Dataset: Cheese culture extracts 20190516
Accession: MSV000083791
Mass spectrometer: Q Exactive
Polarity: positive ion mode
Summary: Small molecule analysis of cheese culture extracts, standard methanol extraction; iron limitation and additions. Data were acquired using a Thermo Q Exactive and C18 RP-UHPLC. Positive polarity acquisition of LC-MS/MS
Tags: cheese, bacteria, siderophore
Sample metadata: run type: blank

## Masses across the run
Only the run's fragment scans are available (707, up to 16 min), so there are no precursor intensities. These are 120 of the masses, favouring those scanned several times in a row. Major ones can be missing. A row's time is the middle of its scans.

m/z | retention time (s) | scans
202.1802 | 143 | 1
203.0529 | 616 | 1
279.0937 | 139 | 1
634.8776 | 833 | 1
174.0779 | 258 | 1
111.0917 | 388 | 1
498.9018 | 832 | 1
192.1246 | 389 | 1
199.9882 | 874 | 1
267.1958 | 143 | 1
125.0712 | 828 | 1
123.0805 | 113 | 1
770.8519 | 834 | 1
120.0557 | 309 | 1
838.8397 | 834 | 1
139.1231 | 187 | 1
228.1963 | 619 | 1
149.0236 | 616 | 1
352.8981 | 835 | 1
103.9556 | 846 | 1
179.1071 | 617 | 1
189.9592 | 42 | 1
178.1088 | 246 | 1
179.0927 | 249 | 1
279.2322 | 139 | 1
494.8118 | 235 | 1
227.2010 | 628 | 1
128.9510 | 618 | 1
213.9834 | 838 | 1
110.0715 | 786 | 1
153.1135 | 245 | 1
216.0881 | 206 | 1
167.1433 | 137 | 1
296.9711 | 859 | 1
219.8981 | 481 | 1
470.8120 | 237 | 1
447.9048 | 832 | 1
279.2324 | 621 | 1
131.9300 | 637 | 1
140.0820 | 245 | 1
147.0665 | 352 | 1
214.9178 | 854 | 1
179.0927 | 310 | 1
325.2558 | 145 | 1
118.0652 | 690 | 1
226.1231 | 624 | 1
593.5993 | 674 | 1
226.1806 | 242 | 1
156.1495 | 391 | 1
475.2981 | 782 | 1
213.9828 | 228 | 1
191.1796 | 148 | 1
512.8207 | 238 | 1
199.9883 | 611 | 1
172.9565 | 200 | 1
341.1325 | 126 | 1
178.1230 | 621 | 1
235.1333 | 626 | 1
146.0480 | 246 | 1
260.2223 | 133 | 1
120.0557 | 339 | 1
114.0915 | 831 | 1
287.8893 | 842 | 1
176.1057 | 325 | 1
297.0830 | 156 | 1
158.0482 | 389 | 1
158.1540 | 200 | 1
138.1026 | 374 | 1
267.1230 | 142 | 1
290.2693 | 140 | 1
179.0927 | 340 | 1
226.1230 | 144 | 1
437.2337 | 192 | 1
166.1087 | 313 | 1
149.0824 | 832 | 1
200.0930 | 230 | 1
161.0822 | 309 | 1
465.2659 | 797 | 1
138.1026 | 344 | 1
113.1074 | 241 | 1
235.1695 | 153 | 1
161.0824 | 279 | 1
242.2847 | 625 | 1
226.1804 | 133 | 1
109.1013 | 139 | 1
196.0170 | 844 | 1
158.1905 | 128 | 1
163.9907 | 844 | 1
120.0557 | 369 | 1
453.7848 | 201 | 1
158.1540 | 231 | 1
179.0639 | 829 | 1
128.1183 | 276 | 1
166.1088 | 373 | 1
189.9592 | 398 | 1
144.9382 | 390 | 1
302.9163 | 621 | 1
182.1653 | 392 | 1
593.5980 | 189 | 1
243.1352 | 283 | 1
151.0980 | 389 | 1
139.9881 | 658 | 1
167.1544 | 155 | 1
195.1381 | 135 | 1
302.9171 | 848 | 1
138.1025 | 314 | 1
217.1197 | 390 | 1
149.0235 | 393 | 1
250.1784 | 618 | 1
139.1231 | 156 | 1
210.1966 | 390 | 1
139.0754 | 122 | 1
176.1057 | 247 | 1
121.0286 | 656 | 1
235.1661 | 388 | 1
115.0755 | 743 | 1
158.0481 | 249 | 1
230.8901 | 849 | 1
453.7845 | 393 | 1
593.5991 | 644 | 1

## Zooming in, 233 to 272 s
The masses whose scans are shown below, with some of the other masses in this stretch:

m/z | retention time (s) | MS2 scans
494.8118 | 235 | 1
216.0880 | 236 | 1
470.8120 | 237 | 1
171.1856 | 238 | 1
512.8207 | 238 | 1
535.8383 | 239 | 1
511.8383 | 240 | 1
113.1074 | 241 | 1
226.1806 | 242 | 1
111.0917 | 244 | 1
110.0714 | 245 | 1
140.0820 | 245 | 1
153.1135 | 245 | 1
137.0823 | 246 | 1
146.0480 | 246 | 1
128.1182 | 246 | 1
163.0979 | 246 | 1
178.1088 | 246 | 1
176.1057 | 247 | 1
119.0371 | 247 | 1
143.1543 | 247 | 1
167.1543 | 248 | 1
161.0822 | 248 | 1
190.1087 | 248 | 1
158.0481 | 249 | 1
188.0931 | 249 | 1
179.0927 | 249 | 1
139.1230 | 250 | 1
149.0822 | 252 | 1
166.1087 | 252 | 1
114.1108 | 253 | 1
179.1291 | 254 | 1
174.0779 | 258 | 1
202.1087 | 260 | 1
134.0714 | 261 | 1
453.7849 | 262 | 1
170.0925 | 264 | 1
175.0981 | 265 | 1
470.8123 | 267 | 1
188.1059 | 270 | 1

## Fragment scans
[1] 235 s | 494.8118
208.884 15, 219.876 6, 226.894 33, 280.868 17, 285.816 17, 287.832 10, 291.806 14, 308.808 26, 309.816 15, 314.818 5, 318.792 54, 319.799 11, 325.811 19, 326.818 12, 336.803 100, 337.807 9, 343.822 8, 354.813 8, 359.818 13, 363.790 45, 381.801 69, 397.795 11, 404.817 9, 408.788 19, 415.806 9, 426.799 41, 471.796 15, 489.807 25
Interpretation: Reads as inorganic or metal-containing ion. (p = 0.80)

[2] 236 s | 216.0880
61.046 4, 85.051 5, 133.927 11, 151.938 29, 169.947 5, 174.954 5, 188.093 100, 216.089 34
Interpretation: Precursor loses CO to 188.093.

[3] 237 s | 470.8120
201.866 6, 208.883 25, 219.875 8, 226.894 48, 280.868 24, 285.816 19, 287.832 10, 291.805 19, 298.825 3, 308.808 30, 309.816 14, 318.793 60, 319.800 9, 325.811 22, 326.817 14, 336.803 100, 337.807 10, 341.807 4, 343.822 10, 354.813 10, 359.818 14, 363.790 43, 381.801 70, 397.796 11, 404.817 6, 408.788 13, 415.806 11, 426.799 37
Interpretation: Reads as inorganic or metal-containing ion. (p = 0.80)

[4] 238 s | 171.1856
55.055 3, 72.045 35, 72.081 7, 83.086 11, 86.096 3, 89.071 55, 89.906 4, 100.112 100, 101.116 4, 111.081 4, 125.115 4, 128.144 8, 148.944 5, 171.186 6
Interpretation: Likely formula C10H22N2 ([M+H]+, ion C10H23N2+). (p = 0.88).
Peak formulas, by exact mass: m/z 72.081 C4H10N+ (loss of C6H13N) | m/z 83.086 C6H11+ (loss of C4H12N2) | m/z 100.112 C6H14N+ (loss of C4H9N) | m/z 128.144 C8H18N+ (loss of C2H5N) | m/z 171.186 C10H23N2+ (precursor)

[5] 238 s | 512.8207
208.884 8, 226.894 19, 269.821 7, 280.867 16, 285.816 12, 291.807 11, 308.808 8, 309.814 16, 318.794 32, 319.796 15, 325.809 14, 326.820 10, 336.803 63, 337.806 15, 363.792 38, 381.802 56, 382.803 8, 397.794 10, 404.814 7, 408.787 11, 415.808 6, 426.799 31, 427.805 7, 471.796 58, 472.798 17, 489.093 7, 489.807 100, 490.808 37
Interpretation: Reads as inorganic or metal-containing ion. (p = 0.80)

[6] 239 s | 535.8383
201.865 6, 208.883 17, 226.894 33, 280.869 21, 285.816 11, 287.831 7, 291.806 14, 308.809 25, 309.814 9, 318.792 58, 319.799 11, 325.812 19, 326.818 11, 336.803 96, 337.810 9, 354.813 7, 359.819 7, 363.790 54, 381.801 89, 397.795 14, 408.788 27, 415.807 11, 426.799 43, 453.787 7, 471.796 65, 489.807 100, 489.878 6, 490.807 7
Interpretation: Reads as inorganic or metal-containing ion. (p = 0.80)

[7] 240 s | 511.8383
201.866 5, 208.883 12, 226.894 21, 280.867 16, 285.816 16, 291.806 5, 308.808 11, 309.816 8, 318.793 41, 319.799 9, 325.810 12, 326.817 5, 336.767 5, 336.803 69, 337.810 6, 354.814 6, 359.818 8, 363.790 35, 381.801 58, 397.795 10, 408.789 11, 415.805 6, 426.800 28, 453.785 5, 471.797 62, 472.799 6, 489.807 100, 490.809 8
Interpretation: Reads as inorganic or metal-containing ion. (p = 0.80)

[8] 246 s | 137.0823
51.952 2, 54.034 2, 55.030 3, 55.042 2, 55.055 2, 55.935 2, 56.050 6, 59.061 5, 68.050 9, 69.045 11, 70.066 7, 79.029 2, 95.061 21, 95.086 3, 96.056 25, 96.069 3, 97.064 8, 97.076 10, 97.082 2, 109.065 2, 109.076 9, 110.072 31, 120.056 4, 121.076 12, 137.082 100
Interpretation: Composition C6H9N4+; not identified further. (p = 1.00).
Peak formulas, by exact mass: m/z 54.034 C3H4N+ (loss of C3H5N3) | m/z 55.030 C2H3N2+ (loss of C4H6N2) | m/z 55.055 C4H7+ (loss of C2H2N4) | m/z 56.050 C3H6N+ (loss of C3H3N3) | m/z 59.061 C2H7N2+ (loss of C4H2N2) | m/z 68.050 C4H6N+ (loss of C2H3N3) | m/z 69.045 C3H5N2+ (loss of C3H4N2) | m/z 70.066 C4H8N+ (loss of C2HN3) | m/z 79.029 C4H3N2+ (loss of C2H6N2) | m/z 95.061 C5H7N2+ (loss of CH2N2) | m/z 96.056 C4H6N3+ (loss of C2H3N) | m/z 97.076 C5H9N2+ (loss of CN2) | m/z 110.072 C5H8N3+ (loss of HCN) | m/z 120.056 C6H6N3+ (loss of NH3) | m/z 137.082 C6H9N4+ (precursor)

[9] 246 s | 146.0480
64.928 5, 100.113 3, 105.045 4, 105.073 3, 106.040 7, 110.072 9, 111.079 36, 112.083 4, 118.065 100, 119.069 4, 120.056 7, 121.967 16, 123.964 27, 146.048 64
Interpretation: No confident match or formula.

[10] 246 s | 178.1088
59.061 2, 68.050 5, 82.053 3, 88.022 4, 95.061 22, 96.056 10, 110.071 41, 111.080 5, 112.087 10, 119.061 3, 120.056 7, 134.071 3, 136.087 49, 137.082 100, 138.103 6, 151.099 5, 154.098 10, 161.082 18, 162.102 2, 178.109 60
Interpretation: Composition C8H12N5+; not identified further. (p = 1.00).
Peak formulas, by exact mass: m/z 68.050 C4H6N+ (loss of C4H6N4) | m/z 95.061 C5H7N2+ (loss of C3H5N3) | m/z 96.056 C4H6N3+ (loss of C4H6N2) | m/z 110.071 C5H8N3+ (loss of C3H4N2) | m/z 112.087 C5H10N3+ (loss of C3H2N2) | m/z 120.056 C6H6N3+ (loss of C2H6N2) | m/z 136.087 C7H10N3+ (loss of CH2N2) | m/z 137.082 C6H9N4+ (loss of C2H3N) | m/z 138.103 C7H12N3+ (loss of CN2) | m/z 151.099 C7H11N4+ (loss of HCN) | m/z 161.082 C8H9N4+ (loss of NH3) | m/z 178.109 C8H12N5+ (precursor)

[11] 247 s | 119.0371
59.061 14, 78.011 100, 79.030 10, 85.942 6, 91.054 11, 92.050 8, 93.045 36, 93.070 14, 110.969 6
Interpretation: Tentative composition C4H8ClN2+. (p = 0.51).
Peak formulas, by exact mass: m/z 59.061 C2H7N2+ (loss of C2HCl) | m/z 78.011 C2H5ClN+ (loss of C2H3N)

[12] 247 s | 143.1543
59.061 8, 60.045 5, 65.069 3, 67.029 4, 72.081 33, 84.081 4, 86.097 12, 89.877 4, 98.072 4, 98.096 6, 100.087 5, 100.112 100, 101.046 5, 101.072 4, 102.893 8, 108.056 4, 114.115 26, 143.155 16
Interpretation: Likely formula C8H18N2 ([M+H]+, ion C8H19N2+). (p = 0.82).
Peak formulas, by exact mass: m/z 59.061 C2H7N2+ (loss of C6H12) | m/z 72.081 C4H10N+ (loss of C4H9N) | m/z 84.081 C5H10N+ (loss of C3H9N) | m/z 86.097 C5H12N+ (loss of C3H7N) | m/z 98.096 C6H12N+ (loss of C2H7N) | m/z 100.112 C6H14N+ (loss of C2H5N) | m/z 143.155 C8H19N2+ (precursor)

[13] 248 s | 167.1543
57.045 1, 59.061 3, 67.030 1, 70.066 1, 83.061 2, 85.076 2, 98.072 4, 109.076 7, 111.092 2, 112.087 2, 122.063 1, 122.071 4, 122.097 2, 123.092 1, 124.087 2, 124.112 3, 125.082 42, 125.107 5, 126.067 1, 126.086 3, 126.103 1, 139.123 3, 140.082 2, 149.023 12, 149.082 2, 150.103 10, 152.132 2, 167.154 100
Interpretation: Tentative composition C10H19N2+. This spectrum alone may not be enough to confirm it.

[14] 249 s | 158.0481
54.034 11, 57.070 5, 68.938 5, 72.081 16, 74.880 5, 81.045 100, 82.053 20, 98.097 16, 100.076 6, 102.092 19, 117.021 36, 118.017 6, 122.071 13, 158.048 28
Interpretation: Composition C6H9ClN3+; not identified further. (p = 1.00). Class: Diazines.
Peak formulas, by exact mass: m/z 54.034 C3H4N+ (loss of C3H5ClN2) | m/z 57.070 C4H9+ (loss of C2ClN3) | m/z 81.045 C4H5N2+ (loss of C2H4ClN) | m/z 117.021 C4H6ClN2+ (loss of C2H3N) | m/z 118.017 C3H5ClN3+ (loss of C3H4) | m/z 122.071 C6H8N3+ (loss of HCl) | m/z 158.048 C6H9ClN3+ (precursor)

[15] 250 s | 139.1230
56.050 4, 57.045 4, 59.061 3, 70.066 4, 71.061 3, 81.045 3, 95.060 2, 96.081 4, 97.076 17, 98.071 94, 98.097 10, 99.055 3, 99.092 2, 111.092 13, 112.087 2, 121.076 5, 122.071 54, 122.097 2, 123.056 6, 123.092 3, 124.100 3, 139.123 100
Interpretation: Tentative composition C8H15N2+. This spectrum alone may not be enough to confirm it.

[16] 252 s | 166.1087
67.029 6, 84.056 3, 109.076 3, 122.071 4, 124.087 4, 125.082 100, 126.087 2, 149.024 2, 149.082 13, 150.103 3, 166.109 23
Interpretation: Composition C7H12N5+; not identified further. (p = 1.00).
Peak formulas, by exact mass: m/z 67.029 C3H3N2+ (loss of C4H9N3) | m/z 125.082 C5H9N4+ (loss of C2H3N) | m/z 149.082 C7H9N4+ (loss of NH3) | m/z 166.109 C7H12N5+ (precursor)

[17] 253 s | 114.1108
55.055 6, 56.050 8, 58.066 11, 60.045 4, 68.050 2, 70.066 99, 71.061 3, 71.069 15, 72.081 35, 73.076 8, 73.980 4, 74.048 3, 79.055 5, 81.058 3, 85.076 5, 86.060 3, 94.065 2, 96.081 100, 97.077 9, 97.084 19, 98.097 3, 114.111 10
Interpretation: Not annotated.

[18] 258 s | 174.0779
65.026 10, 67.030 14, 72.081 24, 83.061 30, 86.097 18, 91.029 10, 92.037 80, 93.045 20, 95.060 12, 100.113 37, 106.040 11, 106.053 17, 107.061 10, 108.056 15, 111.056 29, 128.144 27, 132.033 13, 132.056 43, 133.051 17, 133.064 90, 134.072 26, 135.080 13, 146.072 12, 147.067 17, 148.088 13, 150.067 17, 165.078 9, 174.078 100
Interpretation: Likely formula C8H7N5 ([M+H]+, ion C8H8N5+). (p = 0.81).
Peak formulas, by exact mass: m/z 65.026 C4H3N+• | m/z 67.030 C3H3N2+ (loss of C5H5N3) | m/z 91.029 C5H3N2+ (loss of C3H5N3) | m/z 92.037 C5H4N2+• | m/z 93.045 C5H5N2+ (loss of C3H3N3) | m/z 106.040 C5H4N3+ (loss of C3H4N2) | m/z 106.053 C6H6N2+• | m/z 107.061 C6H7N2+ (loss of C2HN3) | m/z 108.056 C5H6N3+ (loss of C3H2N2) | m/z 132.056 C7H6N3+ (loss of CH2N2) | m/z 133.051 C6H5N4+ (loss of C2H3N) | m/z 133.064 C7H7N3+• | m/z 134.072 C7H8N3+ (loss of CN2) | m/z 147.067 C7H7N4+ (loss of HCN) | m/z 174.078 C8H8N5+ (precursor)

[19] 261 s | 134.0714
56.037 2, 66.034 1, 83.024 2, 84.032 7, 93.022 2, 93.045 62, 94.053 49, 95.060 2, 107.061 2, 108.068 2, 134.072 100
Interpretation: Composition C7H8N3+; not identified further. (p = 1.00).
Peak formulas, by exact mass: m/z 93.045 C5H5N2+ (loss of C2H3N) | m/z 94.053 C5H6N2+• | m/z 134.072 C7H8N3+ (precursor)

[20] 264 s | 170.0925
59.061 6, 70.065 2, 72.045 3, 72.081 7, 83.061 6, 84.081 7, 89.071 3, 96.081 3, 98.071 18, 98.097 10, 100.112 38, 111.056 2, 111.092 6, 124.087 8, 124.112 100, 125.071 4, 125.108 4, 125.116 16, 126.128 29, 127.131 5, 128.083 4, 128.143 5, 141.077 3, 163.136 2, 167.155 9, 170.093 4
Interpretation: Tentative composition C7H12N3O2+. Much of the strong signal is not assigned to this ion.

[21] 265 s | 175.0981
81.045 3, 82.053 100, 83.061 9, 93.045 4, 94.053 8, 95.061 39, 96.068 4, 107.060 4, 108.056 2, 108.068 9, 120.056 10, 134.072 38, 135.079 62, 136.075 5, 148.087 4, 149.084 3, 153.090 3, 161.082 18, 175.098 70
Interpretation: Tentative composition C9H11N4+. (p = 0.81).
Peak formulas, by exact mass: m/z 83.061 C4H7N2+ (loss of C5H4N2) | m/z 93.045 C5H5N2+ (loss of C4H6N2) | m/z 95.061 C5H7N2+ (loss of C4H4N2) | m/z 120.056 C6H6N3+ (loss of C3H5N) | m/z 134.072 C7H8N3+ (loss of C2H3N) | m/z 135.079 C7H9N3+• | m/z 148.087 C8H10N3+ (loss of HCN) | m/z 161.082 C8H9N4+ (loss of CH2) | m/z 175.098 C9H11N4+ (precursor)

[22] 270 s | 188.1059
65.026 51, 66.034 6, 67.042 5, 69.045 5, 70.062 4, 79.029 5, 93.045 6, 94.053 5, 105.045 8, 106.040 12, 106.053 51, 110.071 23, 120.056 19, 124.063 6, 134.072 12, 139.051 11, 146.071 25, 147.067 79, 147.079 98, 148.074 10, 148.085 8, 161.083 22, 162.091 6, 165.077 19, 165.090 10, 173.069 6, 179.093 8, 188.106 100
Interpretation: By mass alone: 146.071 C8H8N3+, 66.034 C4H4N+.

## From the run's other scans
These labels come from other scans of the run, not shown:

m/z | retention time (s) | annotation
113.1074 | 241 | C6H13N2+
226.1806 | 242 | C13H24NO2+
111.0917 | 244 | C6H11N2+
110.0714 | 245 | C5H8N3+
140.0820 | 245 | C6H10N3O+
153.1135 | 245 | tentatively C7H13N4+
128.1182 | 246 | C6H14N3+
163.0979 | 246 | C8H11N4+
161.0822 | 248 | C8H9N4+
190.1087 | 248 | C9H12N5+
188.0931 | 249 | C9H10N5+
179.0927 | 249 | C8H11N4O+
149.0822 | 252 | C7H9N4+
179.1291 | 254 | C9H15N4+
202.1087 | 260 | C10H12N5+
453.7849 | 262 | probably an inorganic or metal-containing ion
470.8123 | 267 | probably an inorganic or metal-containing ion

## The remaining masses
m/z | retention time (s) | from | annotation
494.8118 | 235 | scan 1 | probably an inorganic or metal-containing ion
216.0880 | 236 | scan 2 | unassigned
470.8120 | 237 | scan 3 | probably an inorganic or metal-containing ion
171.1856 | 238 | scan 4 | probably C10H22N2 [M+H]+
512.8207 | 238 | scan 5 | probably an inorganic or metal-containing ion
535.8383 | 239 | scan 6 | probably an inorganic or metal-containing ion
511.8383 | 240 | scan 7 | probably an inorganic or metal-containing ion
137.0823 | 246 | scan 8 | C6H9N4+
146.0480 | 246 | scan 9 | unassigned
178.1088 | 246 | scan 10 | C8H12N5+
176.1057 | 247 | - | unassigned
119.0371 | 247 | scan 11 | tentatively C4H8ClN2+
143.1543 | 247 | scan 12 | probably C8H18N2 [M+H]+
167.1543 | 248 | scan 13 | tentatively C10H19N2+
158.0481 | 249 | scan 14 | C6H9ClN3+
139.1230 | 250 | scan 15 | tentatively C8H15N2+
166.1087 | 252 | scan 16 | C7H12N5+
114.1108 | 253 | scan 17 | unassigned
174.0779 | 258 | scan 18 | probably C8H7N5 [M+H]+
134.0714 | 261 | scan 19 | C7H8N3+
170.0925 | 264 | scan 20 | tentatively C7H12N3O2+ (the spectrum may be mixed)
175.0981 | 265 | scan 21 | tentatively C9H11N4+
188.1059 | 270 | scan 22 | unassigned